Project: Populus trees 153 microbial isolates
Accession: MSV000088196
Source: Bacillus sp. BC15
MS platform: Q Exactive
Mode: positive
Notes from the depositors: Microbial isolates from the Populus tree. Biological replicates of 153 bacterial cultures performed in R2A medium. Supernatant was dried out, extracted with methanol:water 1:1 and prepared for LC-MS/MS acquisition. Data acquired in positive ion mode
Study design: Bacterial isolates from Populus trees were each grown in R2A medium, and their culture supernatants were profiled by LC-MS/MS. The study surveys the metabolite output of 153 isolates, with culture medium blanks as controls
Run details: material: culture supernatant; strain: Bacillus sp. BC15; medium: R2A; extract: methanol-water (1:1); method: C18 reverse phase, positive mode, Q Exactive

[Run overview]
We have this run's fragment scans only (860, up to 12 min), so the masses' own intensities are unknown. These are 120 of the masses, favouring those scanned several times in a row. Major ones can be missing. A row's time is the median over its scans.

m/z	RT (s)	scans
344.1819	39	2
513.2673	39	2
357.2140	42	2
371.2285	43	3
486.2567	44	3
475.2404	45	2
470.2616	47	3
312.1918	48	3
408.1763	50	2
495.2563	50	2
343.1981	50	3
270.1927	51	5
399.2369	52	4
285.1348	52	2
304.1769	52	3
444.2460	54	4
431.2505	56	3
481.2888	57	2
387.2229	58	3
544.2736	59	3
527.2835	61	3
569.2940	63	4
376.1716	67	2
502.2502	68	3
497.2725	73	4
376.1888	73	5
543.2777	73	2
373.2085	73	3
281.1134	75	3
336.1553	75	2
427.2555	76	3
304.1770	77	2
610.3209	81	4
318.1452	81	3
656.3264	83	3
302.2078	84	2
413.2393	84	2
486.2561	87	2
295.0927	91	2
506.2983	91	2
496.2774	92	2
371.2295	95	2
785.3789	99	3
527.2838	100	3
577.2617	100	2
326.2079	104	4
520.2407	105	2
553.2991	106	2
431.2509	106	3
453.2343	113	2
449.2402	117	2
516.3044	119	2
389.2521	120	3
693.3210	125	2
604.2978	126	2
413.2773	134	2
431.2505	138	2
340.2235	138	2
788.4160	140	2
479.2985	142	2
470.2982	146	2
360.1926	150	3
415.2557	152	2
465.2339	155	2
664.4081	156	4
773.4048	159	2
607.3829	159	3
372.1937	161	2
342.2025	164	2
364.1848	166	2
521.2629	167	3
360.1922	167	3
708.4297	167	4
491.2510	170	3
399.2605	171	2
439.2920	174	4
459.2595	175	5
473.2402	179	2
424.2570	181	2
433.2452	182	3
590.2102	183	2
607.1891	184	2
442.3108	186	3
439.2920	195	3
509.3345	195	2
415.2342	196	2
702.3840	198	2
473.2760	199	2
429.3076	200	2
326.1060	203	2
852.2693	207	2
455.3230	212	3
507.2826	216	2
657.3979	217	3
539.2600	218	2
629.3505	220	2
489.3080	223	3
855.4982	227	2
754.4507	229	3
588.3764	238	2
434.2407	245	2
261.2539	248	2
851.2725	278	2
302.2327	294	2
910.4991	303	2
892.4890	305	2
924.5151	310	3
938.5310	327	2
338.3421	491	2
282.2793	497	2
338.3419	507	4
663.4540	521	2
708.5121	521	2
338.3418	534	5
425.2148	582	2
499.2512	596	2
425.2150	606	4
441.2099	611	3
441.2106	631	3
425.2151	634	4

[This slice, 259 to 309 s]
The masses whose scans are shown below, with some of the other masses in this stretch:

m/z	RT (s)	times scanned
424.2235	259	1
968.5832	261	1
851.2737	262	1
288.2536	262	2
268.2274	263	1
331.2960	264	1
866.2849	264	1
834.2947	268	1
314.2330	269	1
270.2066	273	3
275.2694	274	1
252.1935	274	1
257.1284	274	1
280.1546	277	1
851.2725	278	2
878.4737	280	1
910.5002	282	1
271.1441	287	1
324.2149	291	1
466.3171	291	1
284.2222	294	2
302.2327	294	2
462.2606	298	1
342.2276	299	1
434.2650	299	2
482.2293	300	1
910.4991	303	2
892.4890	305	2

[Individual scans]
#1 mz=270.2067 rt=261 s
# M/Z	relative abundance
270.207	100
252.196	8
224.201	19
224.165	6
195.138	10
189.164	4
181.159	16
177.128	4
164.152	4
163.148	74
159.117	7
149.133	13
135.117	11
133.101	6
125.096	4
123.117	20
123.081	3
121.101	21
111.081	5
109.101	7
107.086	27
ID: Peaks explained: 224.201 C14H26NO+, 181.159 C12H21O+, 163.148 C12H19+, 123.117 C9H15+, 121.101 C9H13+, 107.086 C8H11+. Composition C15H28NO3+; not identified further. Confidence 1.00.

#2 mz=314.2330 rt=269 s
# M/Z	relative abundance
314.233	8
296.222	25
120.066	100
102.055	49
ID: Composition C17H32NO4+; not identified further. Confidence 1.00.

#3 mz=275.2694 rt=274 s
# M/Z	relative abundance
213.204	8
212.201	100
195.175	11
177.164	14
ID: Ranked ion formulas (unconfirmed): C15H35N2O2+, score 0.25.

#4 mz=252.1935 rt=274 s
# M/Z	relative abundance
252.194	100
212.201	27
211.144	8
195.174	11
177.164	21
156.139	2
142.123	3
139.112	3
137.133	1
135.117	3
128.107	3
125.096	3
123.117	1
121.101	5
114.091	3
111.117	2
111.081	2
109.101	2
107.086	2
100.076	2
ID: Fragments with one fitting formula: 156.139 C9H18NO+, 142.123 C8H16NO+, 128.107 C7H14NO+, 114.091 C6H12NO+, 100.076 C5H10NO+.

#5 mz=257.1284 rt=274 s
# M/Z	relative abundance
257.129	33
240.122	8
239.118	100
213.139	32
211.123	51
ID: Composition C15H17N2O2+; not identified further. Confidence 1.00.

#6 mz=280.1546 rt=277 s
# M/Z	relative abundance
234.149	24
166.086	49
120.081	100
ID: Assigned product ions: 234.149 C14H20NO2+, 166.086 C9H12NO2+. Composition C15H22NO4+; not identified further. Confidence 1.00.

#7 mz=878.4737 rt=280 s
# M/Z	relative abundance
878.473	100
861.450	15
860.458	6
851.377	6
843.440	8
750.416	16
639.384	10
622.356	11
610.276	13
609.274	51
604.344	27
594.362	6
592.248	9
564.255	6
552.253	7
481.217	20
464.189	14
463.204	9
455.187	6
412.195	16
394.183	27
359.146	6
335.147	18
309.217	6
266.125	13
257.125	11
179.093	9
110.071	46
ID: Losses from the precursor: NH3 to 861.450. Fragment formulas: 609.274 C24H37N10O9+, 110.071 C5H8N3+. Ion formula probably C39H64N11O12+. Confidence 0.57.

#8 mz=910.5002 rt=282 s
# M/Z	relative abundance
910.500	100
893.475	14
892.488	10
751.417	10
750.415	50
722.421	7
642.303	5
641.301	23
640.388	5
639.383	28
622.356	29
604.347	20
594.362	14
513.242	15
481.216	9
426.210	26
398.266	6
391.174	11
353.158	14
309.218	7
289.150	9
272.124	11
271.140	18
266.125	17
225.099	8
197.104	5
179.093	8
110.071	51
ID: Losses from the precursor: NH3 to 893.475, H2O to 892.488. Fragments with one fitting formula: 110.071 C5H8N3+. Often a marker: 110.071 (histidine immonium); isomers are possible.

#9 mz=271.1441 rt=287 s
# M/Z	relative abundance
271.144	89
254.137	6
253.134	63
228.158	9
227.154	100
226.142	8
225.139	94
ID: Fragment formulas: 253.134 C16H17N2O+, 227.154 C15H19N2+, 225.139 C15H17N2+. Ion C16H19N2O2+, likely [M+H]+ of C16H18N2O2; structure open. Confidence 0.90.

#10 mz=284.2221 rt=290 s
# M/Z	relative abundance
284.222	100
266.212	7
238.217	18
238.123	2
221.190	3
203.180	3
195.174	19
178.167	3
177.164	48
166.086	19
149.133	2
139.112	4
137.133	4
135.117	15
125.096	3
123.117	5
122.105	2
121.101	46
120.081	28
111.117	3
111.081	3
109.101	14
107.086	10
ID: Composition C16H30NO3+; not identified further. Confidence 1.00.

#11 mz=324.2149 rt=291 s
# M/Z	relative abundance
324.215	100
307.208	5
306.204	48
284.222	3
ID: Losses from the precursor: H2O to 306.204. Ion formula probably C16H31NNaO4+. Confidence 0.86.

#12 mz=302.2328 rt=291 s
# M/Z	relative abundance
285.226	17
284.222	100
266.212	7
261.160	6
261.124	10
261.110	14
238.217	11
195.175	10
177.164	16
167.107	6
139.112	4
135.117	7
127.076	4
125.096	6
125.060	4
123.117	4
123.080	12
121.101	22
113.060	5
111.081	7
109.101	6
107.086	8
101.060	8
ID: Composition C16H32NO4+; not identified further. Confidence 1.00.

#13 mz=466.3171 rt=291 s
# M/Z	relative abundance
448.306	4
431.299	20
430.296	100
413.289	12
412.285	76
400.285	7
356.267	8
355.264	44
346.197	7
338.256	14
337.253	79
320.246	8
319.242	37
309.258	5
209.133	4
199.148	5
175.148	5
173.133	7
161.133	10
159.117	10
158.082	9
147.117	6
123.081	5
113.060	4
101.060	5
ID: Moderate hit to glycohyocholic acid, CC(CCC(=O)NCC(=O)O)C1CCC2C3C(O)C(O)C4CC(O)CCC4(C)C3CCC12C; C26H43NO6 as [M+H]+. The formula is firmer than the structure.

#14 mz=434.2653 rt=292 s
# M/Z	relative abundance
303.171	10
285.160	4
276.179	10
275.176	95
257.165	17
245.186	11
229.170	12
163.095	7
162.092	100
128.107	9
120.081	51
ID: Ion C23H36N3O5+, likely [M+H]+ of C23H35N3O5; structure open. Confidence 0.99.

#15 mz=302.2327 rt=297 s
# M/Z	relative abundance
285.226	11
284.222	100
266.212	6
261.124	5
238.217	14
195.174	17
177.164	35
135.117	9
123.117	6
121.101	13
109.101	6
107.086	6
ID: Peaks explained: 284.222 C16H30NO3+, 238.217 C15H28NO+, 195.174 C13H23O+, 177.164 C13H21+. Composition C16H32NO4+; not identified further. Confidence 1.00.

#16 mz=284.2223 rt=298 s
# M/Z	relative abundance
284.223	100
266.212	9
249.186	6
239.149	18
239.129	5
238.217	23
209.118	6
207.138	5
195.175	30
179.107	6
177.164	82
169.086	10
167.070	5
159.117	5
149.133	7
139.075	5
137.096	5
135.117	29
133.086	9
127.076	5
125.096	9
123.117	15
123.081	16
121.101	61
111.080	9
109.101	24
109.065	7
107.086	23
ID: Fragments: 177.164 C13H21+, 121.101 C9H13+. Composition C16H30NO3+; not identified further. Confidence 1.00. Class: Carboxylic acids and derivatives.

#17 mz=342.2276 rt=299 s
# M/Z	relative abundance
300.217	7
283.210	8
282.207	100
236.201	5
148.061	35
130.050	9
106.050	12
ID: Assigned ions: 300.217 C16H30NO4+, 282.207 C16H28NO3+, 236.201 C15H26NO+, 148.061 C5H10NO4+, 130.050 C5H8NO3+, 106.050 C3H8NO3+. Composition C18H32NO5+; not identified further. Confidence 0.96.

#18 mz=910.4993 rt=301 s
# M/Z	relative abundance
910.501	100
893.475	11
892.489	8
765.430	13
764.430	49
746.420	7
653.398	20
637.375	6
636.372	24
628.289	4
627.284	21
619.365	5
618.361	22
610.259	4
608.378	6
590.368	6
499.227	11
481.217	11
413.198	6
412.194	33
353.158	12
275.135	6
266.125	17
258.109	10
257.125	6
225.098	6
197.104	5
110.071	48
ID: Assigned ions: 627.284 C24H39N10O10+, 266.125 C11H16N5O3+, 110.071 C5H8N3+. Ion C40H68N11O13+, likely [M+H]+ of C40H67N11O13; structure open. Confidence 0.93.

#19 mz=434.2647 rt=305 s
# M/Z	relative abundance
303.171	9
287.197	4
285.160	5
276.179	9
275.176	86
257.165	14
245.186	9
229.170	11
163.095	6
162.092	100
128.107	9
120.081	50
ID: Ion C23H36N3O5+, likely [M+H]+ of C23H35N3O5; structure open. Confidence 0.99.

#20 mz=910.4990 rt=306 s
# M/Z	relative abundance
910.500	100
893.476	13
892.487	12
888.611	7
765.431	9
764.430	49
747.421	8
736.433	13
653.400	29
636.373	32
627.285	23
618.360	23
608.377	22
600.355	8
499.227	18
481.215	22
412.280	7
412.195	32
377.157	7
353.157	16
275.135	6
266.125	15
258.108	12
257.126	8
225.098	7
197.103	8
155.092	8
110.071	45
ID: Ion C40H68N11O13+, likely [M+H]+ of C40H67N11O13; structure open. Confidence 0.95.

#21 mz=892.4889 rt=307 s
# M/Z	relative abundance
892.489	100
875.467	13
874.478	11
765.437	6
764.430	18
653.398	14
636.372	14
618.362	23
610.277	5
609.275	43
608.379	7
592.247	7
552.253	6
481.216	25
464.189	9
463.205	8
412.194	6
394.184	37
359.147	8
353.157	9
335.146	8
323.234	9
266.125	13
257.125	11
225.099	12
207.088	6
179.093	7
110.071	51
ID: Elutes with scan 18, and the two masses fit one molecule, C40H67N11O13, as [M+H]+ there and [M+H-H2O]+ here. That would make the ion C40H66N11O12+.

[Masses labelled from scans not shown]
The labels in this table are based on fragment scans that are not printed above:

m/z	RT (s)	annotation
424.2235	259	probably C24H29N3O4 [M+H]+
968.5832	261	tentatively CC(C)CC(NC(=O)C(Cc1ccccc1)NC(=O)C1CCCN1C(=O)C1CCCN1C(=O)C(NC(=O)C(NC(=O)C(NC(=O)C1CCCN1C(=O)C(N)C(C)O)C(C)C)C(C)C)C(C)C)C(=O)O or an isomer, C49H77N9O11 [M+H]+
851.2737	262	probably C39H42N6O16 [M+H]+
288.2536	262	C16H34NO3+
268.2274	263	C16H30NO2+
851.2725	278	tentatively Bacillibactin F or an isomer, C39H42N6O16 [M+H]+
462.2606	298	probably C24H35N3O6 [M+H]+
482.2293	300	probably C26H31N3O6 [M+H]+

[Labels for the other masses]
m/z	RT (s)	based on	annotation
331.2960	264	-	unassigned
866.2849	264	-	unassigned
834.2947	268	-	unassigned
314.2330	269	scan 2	C17H32NO4+
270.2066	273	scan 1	C15H28NO3+
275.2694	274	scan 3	unassigned
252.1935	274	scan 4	unassigned
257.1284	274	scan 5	C15H17N2O2+
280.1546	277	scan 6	C15H22NO4+
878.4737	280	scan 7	tentatively C39H64N11O12+
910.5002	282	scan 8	unassigned
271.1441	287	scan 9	probably C16H18N2O2 [M+H]+
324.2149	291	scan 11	tentatively C16H31NNaO4+
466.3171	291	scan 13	tentatively glycohyocholic acid or an isomer, C26H43NO6 [M+H]+
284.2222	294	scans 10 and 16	C16H30NO3+
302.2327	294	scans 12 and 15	C16H32NO4+
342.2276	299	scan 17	C18H32NO5+
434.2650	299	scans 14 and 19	probably C23H35N3O5 [M+H]+
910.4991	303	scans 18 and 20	probably C40H67N11O13 [M+H]+
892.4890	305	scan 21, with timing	probably [M+H-H2O]+ of the molecule that gives 910.4991 (C40H67N11O13)

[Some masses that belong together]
- At 303 s, 2 masses probably come from one molecule, C40H67N11O13: 910.4991 [M+H]+ and 892.4890 [M+H-H2O]+.